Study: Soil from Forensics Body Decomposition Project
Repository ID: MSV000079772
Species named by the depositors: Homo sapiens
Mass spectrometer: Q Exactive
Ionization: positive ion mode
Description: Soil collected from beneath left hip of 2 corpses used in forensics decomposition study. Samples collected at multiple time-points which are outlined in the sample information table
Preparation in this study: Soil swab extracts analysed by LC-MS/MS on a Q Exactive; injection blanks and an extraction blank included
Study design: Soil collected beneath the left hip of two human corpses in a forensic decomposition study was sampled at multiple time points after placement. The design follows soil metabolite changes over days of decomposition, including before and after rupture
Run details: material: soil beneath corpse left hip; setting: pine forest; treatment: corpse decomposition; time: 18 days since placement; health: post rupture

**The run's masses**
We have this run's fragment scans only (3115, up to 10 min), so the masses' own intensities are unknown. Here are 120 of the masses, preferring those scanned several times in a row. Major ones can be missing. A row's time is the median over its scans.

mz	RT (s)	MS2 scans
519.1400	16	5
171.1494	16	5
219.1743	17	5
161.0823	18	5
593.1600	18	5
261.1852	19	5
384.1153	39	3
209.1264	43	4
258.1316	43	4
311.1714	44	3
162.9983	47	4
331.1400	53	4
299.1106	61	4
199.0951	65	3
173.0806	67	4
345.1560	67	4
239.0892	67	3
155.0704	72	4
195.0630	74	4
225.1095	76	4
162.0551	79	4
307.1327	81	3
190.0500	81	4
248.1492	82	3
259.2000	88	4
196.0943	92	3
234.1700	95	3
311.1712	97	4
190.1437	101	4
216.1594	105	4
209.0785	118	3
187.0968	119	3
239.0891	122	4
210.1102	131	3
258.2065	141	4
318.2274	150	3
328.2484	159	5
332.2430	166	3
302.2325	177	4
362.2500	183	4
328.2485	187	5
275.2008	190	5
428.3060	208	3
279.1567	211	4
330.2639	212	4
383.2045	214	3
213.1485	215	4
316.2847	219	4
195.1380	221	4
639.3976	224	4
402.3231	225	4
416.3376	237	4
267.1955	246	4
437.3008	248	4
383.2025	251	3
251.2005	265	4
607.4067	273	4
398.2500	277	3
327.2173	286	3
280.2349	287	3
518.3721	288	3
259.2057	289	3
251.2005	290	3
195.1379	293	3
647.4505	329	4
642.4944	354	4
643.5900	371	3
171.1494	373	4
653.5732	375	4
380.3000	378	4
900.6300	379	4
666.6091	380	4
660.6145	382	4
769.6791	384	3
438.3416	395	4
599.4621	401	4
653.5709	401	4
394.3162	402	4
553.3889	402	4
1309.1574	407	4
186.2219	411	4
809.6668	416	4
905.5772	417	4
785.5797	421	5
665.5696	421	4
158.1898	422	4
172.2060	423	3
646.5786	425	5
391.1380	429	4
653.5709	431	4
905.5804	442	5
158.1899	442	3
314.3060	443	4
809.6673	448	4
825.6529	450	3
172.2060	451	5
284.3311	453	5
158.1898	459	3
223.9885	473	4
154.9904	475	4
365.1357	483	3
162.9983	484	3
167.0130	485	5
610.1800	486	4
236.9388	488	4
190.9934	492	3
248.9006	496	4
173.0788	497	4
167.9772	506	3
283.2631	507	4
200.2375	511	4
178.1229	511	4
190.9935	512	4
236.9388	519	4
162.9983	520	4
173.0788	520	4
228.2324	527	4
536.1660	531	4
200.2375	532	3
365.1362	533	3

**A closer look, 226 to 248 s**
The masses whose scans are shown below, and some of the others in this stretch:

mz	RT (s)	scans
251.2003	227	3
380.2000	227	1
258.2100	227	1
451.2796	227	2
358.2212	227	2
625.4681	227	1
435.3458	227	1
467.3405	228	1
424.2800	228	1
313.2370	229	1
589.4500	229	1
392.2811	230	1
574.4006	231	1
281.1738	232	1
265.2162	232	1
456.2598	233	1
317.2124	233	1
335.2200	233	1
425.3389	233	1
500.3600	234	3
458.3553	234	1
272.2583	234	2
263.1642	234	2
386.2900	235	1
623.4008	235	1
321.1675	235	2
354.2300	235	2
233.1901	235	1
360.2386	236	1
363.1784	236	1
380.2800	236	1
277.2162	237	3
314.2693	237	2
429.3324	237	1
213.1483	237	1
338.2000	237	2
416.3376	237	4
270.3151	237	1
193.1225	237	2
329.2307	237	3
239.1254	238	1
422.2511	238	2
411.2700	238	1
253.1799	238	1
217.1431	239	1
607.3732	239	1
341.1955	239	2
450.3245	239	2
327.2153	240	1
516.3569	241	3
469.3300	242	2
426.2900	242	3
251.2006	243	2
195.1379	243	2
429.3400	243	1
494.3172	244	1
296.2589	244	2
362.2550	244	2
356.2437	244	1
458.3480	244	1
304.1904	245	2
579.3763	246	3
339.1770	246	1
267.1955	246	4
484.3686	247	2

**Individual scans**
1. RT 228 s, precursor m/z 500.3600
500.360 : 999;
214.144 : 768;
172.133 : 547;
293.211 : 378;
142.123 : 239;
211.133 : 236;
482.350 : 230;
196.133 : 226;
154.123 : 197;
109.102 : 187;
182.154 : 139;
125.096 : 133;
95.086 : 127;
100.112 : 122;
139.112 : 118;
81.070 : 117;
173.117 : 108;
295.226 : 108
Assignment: Ion formula probably C27H50NO7+. Estimated probability 0.74.
Assigned peaks:
- m/z 81.070 C6H9+
- m/z 95.086 C7H11+
- m/z 100.112 C6H14N+
- m/z 109.102 C8H13+
- m/z 139.112 C9H15O+
- m/z 142.123 C8H16NO+
- m/z 154.123 C9H16NO+
- m/z 172.133 C9H18NO2+
- m/z 173.117 C9H17O3+
- m/z 182.154 C11H20NO+
- m/z 196.133 C11H18NO2+
- m/z 211.133 C12H19O3+
- m/z 214.144 C11H20NO3+
- m/z 293.211 C18H29O3+
- m/z 482.350 C27H48NO6+
- m/z 500.360 C27H50NO7+ precursor

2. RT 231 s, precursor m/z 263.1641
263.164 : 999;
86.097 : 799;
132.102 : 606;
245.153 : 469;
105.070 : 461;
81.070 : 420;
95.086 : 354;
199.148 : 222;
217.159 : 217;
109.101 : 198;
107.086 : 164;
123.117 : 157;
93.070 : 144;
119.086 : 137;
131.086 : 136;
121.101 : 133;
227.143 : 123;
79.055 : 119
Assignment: Mass differences fit H2O to 245.153, 2 H2O to 227.143, CH2O2 to 217.159, CH2O2 + H2O to 199.148. By mass alone: 131.086 C10H11+, 123.117 C9H15+, 119.086 C9H11+, 109.101 C8H13+, 107.086 C8H11+, 105.070 C8H9+, 95.086 C7H11+, 93.070 C7H9+, 86.097 C5H12N+, 81.070 C6H9+, 79.055 C6H7+.

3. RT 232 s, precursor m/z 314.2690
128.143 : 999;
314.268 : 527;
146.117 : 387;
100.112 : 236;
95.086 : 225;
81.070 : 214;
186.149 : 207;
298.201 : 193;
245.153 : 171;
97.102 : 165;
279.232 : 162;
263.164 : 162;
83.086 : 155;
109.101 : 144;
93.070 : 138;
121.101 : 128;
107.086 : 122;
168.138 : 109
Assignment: Ion formula C18H36NO3+; adduct and structure open. Estimated probability 0.99.
Assigned peaks:
- m/z 81.070 C6H9+
- m/z 83.086 C6H11+
- m/z 93.070 C7H9+
- m/z 95.086 C7H11+
- m/z 97.102 C7H13+
- m/z 107.086 C8H11+
- m/z 109.101 C8H13+
- m/z 168.138 C10H18NO+
- m/z 186.149 C10H20NO2+
- m/z 279.232 C18H31O2+
- m/z 314.268 C18H36NO3+ precursor

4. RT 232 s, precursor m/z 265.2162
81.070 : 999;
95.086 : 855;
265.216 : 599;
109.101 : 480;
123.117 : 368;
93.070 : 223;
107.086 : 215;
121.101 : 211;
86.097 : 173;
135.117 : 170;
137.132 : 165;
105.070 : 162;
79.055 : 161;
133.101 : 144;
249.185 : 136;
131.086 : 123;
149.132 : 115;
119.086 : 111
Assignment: Formula only (level 4): ion C17H29O2+; adduct uncertain.
Assigned peaks:
- m/z 79.055 C6H7+
- m/z 81.070 C6H9+
- m/z 93.070 C7H9+
- m/z 95.086 C7H11+
- m/z 105.070 C8H9+
- m/z 107.086 C8H11+
- m/z 109.101 C8H13+
- m/z 119.086 C9H11+
- m/z 123.117 C9H15+
- m/z 131.086 C10H11+
- m/z 137.132 C10H17+
- m/z 149.132 C11H17+
- m/z 249.185 C16H25O2+
- m/z 265.216 C17H29O2+ precursor

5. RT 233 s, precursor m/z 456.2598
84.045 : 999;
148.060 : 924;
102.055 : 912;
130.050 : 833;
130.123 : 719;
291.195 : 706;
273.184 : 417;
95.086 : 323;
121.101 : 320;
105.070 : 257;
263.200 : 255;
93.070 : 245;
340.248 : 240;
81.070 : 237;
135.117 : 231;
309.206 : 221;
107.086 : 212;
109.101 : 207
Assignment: Ion formula C23H38NO8+; adduct and structure open. Estimated probability 1.00. Class: Carboxylic acids and derivatives.
Assigned peaks:
- m/z 81.070 C6H9+
- m/z 84.045 C4H6NO+
- m/z 93.070 C7H9+
- m/z 95.086 C7H11+
- m/z 102.055 C4H8NO2+
- m/z 105.070 C8H9+
- m/z 107.086 C8H11+
- m/z 109.101 C8H13+
- m/z 130.050 C5H8NO3+
- m/z 130.123 C7H16NO+
- m/z 148.060 C5H10NO4+
- m/z 263.200 C17H27O2+
- m/z 273.184 C18H25O2+
- m/z 291.195 C18H27O3+
- m/z 309.206 C18H29O4+
- m/z 340.248 C19H34NO4+

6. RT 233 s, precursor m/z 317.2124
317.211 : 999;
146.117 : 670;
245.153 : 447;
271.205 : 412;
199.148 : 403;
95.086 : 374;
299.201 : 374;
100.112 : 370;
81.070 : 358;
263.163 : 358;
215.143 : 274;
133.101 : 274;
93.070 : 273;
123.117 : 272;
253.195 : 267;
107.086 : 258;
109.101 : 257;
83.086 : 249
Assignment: Ion formula C20H29O3+; adduct and structure open. This scan alone may not settle the call. Estimated probability 0.96.
Ranked candidates for C20H28O3 [M+H]+:
- 0.11 hydroxyretinoate, CC(C=CC1=C(C)C(O)CCC1(C)C)=CC=CC(C)=CC(=O)O
- 0.89 other
Assigned peaks:
- m/z 81.070 C6H9+
- m/z 83.086 C6H11+
- m/z 93.070 C7H9+
- m/z 95.086 C7H11+
- m/z 107.086 C8H11+
- m/z 109.101 C8H13+
- m/z 123.117 C9H15+
- m/z 199.148 C15H19+
- m/z 215.143 C15H19O+
- m/z 245.153 C16H21O2+
- m/z 253.195 C19H25+
- m/z 271.205 C19H27O+
- m/z 299.201 C20H27O2+
- m/z 317.211 C20H29O3+ precursor

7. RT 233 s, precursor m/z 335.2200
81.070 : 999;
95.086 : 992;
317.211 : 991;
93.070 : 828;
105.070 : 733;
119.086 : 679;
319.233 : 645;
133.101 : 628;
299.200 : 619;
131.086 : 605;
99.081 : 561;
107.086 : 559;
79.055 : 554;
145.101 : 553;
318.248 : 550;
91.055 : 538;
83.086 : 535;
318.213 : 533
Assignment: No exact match. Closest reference: FA 18:2;O3 ([M+H-2H2O]+ 293.2111), shifted by +42.0106 (+C2H2O). Ion formula C20H31O4+. The scaffold is a hypothesis.
Assigned peaks:
- m/z 79.055 C6H7+
- m/z 81.070 C6H9+
- m/z 83.086 C6H11+
- m/z 91.055 C7H7+
- m/z 93.070 C7H9+
- m/z 95.086 C7H11+
- m/z 105.070 C8H9+
- m/z 107.086 C8H11+
- m/z 119.086 C9H11+
- m/z 131.086 C10H11+
- m/z 145.101 C11H13+
- m/z 299.200 C20H27O2+
- m/z 317.211 C20H29O3+

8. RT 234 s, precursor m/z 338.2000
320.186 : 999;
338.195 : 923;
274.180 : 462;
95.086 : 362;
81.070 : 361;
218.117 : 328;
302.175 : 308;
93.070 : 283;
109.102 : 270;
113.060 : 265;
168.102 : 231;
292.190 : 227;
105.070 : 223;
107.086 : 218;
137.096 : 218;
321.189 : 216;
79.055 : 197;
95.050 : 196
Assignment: By mass alone: 137.096 C9H13O+, 113.060 C6H9O2+, 109.102 C8H13+, 107.086 C8H11+, 105.070 C8H9+, 95.086 C7H11+, 95.050 C6H7O+, 93.070 C7H9+, 81.070 C6H9+, 79.055 C6H7+.

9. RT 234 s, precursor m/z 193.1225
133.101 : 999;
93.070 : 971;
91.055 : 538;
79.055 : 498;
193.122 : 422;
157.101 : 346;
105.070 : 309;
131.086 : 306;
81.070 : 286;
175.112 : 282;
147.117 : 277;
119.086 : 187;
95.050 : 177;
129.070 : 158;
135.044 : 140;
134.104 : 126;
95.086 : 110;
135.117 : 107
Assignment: Ion formula C12H17O2+; adduct and structure open. Estimated probability 1.00.
Assigned peaks:
- m/z 79.055 C6H7+
- m/z 81.070 C6H9+
- m/z 91.055 C7H7+
- m/z 93.070 C7H9+
- m/z 95.050 C6H7O+
- m/z 95.086 C7H11+
- m/z 105.070 C8H9+
- m/z 119.086 C9H11+
- m/z 129.070 C10H9+
- m/z 131.086 C10H11+
- m/z 135.044 C8H7O2+
- m/z 147.117 C11H15+
- m/z 157.101 C12H13+
- m/z 175.112 C12H15O+
- m/z 193.122 C12H17O2+ precursor

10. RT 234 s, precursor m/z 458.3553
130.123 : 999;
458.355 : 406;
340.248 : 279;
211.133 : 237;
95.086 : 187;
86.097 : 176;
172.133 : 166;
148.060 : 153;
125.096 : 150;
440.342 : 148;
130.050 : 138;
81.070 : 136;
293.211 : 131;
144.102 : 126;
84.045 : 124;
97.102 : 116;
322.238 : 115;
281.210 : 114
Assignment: By mass alone: 144.102 C7H14NO2+, 130.123 C7H16NO+, 130.050 C5H8NO3+, 97.102 C7H13+, 95.086 C7H11+, 86.097 C5H12N+, 84.045 C4H6NO+, 81.070 C6H9+.

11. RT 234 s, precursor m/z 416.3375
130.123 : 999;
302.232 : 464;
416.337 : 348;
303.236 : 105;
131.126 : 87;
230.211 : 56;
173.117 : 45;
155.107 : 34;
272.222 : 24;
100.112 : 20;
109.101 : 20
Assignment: C23H46NO5+ fits the precursor's mass; [M+H]+ of C23H45NO5. Structure not assigned.
Assigned peaks:
- m/z 130.123 C7H16NO+
- m/z 173.117 C9H17O3+
- m/z 230.211 C13H28NO2+
- m/z 302.232 C16H32NO4+
- m/z 416.337 C23H46NO5+ precursor

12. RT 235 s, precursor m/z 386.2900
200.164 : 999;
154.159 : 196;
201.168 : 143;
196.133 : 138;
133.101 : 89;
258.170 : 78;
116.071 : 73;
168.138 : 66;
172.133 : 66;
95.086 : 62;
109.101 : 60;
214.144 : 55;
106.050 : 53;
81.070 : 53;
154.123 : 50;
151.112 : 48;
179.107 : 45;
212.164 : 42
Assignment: Ion formula probably C21H40NO5+. Estimated probability 0.59.
Assigned peaks:
- m/z 81.070 C6H9+
- m/z 95.086 C7H11+
- m/z 106.050 C3H8NO3+
- m/z 109.101 C8H13+
- m/z 116.071 C5H10NO2+
- m/z 151.112 C10H15O+
- m/z 154.123 C9H16NO+
- m/z 154.159 C10H20N+
- m/z 168.138 C10H18NO+
- m/z 172.133 C9H18NO2+
- m/z 179.107 C11H15O2+
- m/z 196.133 C11H18NO2+
- m/z 200.164 C11H22NO2+
- m/z 212.164 C12H22NO2+
- m/z 214.144 C11H20NO3+
- m/z 258.170 C13H24NO4+

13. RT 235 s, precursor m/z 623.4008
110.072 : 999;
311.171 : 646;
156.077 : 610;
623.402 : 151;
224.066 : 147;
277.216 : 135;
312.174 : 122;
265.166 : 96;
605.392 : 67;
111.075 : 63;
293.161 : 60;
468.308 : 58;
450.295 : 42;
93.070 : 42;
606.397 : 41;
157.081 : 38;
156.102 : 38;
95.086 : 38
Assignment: Ion formula probably C32H55N4O8+. Estimated probability 0.50.
Assigned peaks:
- m/z 93.070 C7H9+
- m/z 110.072 C5H8N3+
- m/z 156.077 C6H10N3O2+
- m/z 224.066 C9H10N3O4+
- m/z 277.216 C18H29O2+
- m/z 468.308 C24H42N3O6+
- m/z 605.392 C32H53N4O7+
- m/z 623.402 C32H55N4O8+ precursor

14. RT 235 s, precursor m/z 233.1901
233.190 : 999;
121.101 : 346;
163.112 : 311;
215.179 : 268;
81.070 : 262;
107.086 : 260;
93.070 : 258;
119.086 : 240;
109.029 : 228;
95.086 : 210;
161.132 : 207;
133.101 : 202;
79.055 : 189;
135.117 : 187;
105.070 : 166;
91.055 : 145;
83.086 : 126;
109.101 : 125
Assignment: Ion formula C16H25O+; adduct and structure open. Estimated probability 1.00.
Assigned peaks:
- m/z 79.055 C6H7+
- m/z 81.070 C6H9+
- m/z 83.086 C6H11+
- m/z 91.055 C7H7+
- m/z 93.070 C7H9+
- m/z 95.086 C7H11+
- m/z 105.070 C8H9+
- m/z 107.086 C8H11+
- m/z 109.101 C8H13+
- m/z 119.086 C9H11+
- m/z 161.132 C12H17+
- m/z 163.112 C11H15O+
- m/z 215.179 C16H23+
- m/z 233.190 C16H25O+ precursor

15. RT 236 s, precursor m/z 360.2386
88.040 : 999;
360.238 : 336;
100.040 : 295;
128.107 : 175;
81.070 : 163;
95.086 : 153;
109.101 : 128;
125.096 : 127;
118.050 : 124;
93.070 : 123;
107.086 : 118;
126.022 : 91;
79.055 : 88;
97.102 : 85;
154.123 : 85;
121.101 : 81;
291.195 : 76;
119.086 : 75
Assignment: Formula candidates: C18H34NO6+ 0.79. If C18H34NO6+: peaks explained: 154.123 C9H16NO+, 128.107 C7H14NO+, 119.086 C9H11+, 118.050 C4H8NO3+, 109.101 C8H13+, 107.086 C8H11+, 100.040 C4H6NO2+, 97.102 C7H13+, 95.086 C7H11+, 93.070 C7H9+, 88.040 C3H6NO2+, 81.070 C6H9+, 79.055 C6H7+.

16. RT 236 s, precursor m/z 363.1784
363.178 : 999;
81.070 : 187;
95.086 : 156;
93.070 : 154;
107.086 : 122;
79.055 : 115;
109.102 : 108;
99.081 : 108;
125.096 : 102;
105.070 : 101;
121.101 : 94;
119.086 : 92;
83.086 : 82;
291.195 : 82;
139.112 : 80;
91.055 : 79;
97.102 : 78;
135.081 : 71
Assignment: By mass alone: 139.112 C9H15O+, 135.081 C9H11O+, 119.086 C9H11+, 109.102 C8H13+, 107.086 C8H11+, 105.070 C8H9+, 99.081 C6H11O+, 97.102 C7H13+, 95.086 C7H11+, 93.070 C7H9+, 91.055 C7H7+, 83.086 C6H11+, 81.070 C6H9+, 79.055 C6H7+. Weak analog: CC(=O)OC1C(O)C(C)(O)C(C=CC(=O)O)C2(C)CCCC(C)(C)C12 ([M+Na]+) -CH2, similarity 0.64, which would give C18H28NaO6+.

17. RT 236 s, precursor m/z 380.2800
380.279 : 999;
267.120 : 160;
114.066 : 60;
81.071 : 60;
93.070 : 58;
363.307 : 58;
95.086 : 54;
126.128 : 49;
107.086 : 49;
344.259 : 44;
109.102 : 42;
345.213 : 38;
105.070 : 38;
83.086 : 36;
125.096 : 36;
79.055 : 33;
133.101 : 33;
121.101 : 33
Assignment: Ion formula probably C22H38NO4+. Estimated probability 0.78.
Assigned peaks:
- m/z 79.055 C6H7+
- m/z 81.071 C6H9+
- m/z 83.086 C6H11+
- m/z 93.070 C7H9+
- m/z 95.086 C7H11+
- m/z 105.070 C8H9+
- m/z 107.086 C8H11+
- m/z 109.102 C8H13+
- m/z 126.128 C8H16N+
- m/z 344.259 C22H34NO2+
- m/z 380.279 C22H38NO4+ precursor

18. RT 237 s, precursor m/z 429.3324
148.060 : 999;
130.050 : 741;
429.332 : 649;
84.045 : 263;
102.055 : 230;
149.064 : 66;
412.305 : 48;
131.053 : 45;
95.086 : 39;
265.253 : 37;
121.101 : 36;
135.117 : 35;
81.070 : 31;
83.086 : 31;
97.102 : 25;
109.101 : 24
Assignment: Tentatively the lipid FA 18:1 amide of glutamic acid (C23H41NO5, [M+NH4]+). Estimated probability 0.62.
Assigned peaks:
- m/z 84.045 C4H6NO+
- m/z 102.055 C4H8NO2+
- m/z 130.050 C5H8NO3+
- m/z 148.060 C5H10NO4+
- m/z 412.305 C23H42NO5+
- m/z 429.332 C23H45N2O5+ precursor

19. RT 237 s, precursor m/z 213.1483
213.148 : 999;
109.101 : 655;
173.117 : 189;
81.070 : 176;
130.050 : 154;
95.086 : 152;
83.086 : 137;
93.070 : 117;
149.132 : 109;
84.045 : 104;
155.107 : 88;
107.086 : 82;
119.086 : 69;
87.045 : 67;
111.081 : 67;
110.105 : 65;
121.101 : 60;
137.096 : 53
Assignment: C12H21O3+; most likely C12H20O3 as [M+H]+. No structure assigned. Estimated probability 0.73.
Assigned peaks:
- m/z 81.070 C6H9+
- m/z 83.086 C6H11+
- m/z 87.045 C4H7O2+
- m/z 93.070 C7H9+
- m/z 95.086 C7H11+
- m/z 107.086 C8H11+
- m/z 109.101 C8H13+
- m/z 111.081 C7H11O+
- m/z 119.086 C9H11+
- m/z 137.096 C9H13O+
- m/z 149.132 C11H17+
- m/z 155.107 C9H15O2+
- m/z 173.117 C9H17O3+
- m/z 213.148 C12H21O3+ precursor

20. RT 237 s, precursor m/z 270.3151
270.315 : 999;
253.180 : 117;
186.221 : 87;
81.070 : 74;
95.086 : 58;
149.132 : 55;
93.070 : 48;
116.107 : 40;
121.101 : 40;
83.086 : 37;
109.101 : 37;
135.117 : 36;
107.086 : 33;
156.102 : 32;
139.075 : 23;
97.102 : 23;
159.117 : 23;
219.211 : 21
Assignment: Ion formula C18H40N+; adduct and structure open. This scan alone may not settle the call.

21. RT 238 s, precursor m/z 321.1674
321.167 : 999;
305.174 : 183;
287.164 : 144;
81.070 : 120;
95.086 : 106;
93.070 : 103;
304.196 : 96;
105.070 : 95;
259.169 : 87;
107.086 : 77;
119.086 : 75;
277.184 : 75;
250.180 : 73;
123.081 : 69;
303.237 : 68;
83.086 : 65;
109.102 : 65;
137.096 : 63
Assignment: Ion formula probably C16H26NaO5+. Estimated probability 0.86.
Assigned peaks:
- m/z 81.070 C6H9+
- m/z 83.086 C6H11+
- m/z 93.070 C7H9+
- m/z 95.086 C7H11+
- m/z 105.070 C8H9+
- m/z 107.086 C8H11+
- m/z 109.102 C8H13+
- m/z 119.086 C9H11+
- m/z 123.081 C8H11O+
- m/z 137.096 C9H13O+
- m/z 321.167 C16H26NaO5+ precursor

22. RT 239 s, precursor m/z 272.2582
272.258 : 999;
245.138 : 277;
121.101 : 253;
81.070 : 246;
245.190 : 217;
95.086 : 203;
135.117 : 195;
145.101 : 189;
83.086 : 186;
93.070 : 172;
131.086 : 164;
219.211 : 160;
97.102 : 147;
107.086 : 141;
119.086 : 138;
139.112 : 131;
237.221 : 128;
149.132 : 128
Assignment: Ion formula C16H34NO2+; adduct and structure open. Estimated probability 0.90.
Assigned peaks:
- m/z 81.070 C6H9+
- m/z 83.086 C6H11+
- m/z 93.070 C7H9+
- m/z 95.086 C7H11+
- m/z 97.102 C7H13+
- m/z 107.086 C8H11+
- m/z 119.086 C9H11+
- m/z 139.112 C9H15O+
- m/z 149.132 C11H17+
- m/z 219.211 C16H27+
- m/z 237.221 C16H29O+
- m/z 272.258 C16H34NO2+ precursor

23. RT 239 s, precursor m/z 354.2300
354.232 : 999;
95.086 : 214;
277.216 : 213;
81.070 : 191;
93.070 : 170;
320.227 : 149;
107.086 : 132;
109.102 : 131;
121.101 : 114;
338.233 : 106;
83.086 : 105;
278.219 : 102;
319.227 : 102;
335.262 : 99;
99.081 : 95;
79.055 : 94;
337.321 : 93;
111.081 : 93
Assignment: By mass alone: 111.081 C7H11O+, 109.102 C8H13+, 107.086 C8H11+, 99.081 C6H11O+, 95.086 C7H11+, 93.070 C7H9+, 83.086 C6H11+, 81.070 C6H9+, 79.055 C6H7+.

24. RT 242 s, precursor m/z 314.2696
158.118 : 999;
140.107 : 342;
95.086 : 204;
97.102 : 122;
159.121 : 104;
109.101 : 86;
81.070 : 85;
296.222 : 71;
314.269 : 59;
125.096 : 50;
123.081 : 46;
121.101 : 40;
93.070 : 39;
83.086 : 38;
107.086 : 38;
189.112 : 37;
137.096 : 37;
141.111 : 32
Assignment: C18H36NO3+; most likely C18H35NO3 as [M+H]+. No structure assigned. Estimated probability 0.78.
Assigned peaks:
- m/z 81.070 C6H9+
- m/z 95.086 C7H11+
- m/z 97.102 C7H13+
- m/z 109.101 C8H13+
- m/z 123.081 C8H11O+
- m/z 140.107 C8H14NO+
- m/z 158.118 C8H16NO2+
- m/z 314.269 C18H36NO3+ precursor

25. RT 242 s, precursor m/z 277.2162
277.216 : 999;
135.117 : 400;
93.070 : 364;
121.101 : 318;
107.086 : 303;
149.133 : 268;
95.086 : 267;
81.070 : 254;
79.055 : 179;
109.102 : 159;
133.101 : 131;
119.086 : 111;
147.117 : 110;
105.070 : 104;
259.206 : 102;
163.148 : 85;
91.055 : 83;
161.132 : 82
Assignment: Ion formula C18H29O2+; adduct and structure open. Estimated probability 1.00.
Assigned peaks:
- m/z 79.055 C6H7+
- m/z 81.070 C6H9+
- m/z 91.055 C7H7+
- m/z 93.070 C7H9+
- m/z 95.086 C7H11+
- m/z 105.070 C8H9+
- m/z 107.086 C8H11+
- m/z 109.102 C8H13+
- m/z 119.086 C9H11+
- m/z 147.117 C11H15+
- m/z 149.133 C11H17+
- m/z 161.132 C12H17+
- m/z 163.148 C12H19+
- m/z 259.206 C18H27O+
- m/z 277.216 C18H29O2+ precursor

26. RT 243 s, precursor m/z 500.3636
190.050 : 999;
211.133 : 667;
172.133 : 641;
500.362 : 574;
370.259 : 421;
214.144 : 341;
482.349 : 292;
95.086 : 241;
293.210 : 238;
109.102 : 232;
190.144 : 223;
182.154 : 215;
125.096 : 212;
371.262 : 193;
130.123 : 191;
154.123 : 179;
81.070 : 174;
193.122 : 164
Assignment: By mass alone: 130.123 C7H16NO+, 109.102 C8H13+, 95.086 C7H11+, 81.070 C6H9+.

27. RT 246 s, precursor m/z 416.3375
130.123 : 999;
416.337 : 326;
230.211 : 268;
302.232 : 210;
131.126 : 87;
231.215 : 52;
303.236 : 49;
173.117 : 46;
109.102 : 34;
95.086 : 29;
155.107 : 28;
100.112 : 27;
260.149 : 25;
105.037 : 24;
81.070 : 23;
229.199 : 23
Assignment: Ion C23H46NO5+; neutral C23H45NO5, RDBE 2; structure open.
Assigned peaks:
- m/z 130.123 C7H16NO+
- m/z 173.117 C9H17O3+
- m/z 230.211 C13H28NO2+
- m/z 302.232 C16H32NO4+
- m/z 416.337 C23H46NO5+ precursor

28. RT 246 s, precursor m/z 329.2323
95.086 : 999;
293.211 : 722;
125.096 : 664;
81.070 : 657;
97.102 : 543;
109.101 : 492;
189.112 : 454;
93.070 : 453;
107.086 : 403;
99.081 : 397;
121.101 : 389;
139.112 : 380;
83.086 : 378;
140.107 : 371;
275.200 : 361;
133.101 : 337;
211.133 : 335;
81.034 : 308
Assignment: C18H33O5+; most likely C18H32O5 as [M+H]+. No structure assigned. This scan alone may not settle the call. Estimated probability 0.77.
Assigned peaks:
- m/z 81.034 C5H5O+
- m/z 81.070 C6H9+
- m/z 83.086 C6H11+
- m/z 93.070 C7H9+
- m/z 95.086 C7H11+
- m/z 97.102 C7H13+
- m/z 99.081 C6H11O+
- m/z 107.086 C8H11+
- m/z 109.101 C8H13+
- m/z 139.112 C9H15O+
- m/z 189.112 C9H17O4+
- m/z 211.133 C12H19O3+
- m/z 275.200 C18H27O2+
- m/z 293.211 C18H29O3+

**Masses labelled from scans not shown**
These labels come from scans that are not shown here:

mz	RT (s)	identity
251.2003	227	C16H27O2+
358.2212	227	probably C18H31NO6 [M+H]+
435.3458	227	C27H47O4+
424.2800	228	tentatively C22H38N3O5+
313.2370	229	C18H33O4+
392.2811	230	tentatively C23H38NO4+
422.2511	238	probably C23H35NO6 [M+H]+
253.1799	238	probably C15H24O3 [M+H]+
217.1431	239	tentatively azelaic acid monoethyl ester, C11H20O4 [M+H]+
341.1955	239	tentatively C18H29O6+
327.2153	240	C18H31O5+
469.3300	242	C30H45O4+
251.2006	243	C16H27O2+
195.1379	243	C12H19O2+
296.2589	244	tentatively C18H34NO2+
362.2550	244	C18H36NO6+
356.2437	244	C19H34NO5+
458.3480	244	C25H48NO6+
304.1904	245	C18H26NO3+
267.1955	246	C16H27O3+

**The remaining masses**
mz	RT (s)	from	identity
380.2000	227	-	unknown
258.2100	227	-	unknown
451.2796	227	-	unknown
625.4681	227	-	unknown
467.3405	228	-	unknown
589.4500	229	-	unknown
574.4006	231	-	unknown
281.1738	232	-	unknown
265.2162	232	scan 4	C17H29O2+
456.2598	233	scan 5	C23H38NO8+
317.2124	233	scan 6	probably C20H29O3+
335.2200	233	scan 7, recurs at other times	C20H31O4+ (perhaps background, or a peak's tail)
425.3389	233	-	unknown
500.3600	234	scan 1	tentatively C27H50NO7+
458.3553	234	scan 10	unknown
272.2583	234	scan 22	C16H34NO2+
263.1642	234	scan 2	unknown
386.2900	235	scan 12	tentatively C21H40NO5+
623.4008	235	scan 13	tentatively C32H55N4O8+
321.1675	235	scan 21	tentatively C16H26NaO5+
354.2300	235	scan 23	unknown
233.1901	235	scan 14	C16H25O+
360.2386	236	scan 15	unknown
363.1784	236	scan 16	unknown
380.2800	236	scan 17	tentatively C22H38NO4+
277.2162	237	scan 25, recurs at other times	C18H29O2+ (perhaps background, or a peak's tail)
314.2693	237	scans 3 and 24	probably C18H35NO3 [M+H]+
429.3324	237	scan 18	tentatively FA 18:1 amide of glutamic acid, C23H41NO5 [M+NH4]+
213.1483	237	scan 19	probably C12H20O3 [M+H]+
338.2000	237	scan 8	unknown
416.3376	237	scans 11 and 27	probably C23H45NO5 [M+H]+
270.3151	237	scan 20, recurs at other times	probably C18H40N+ (perhaps background, or a peak's tail)
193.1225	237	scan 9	C12H17O2+
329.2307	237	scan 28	probably C18H32O5 [M+H]+
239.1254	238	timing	probably [M+Na]+ of the molecule that gives 217.1431 (tentatively azelaic acid monoethyl ester)
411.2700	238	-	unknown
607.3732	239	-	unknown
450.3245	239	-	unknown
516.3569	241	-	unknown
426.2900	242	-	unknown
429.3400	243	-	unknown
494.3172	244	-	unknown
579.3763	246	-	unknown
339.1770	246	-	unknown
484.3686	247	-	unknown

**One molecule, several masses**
- At 239 s, 2 masses probably come from one molecule, tentatively azelaic acid monoethyl ester (C11H20O4): 217.1431 [M+H]+ and 239.1254 [M+Na]+.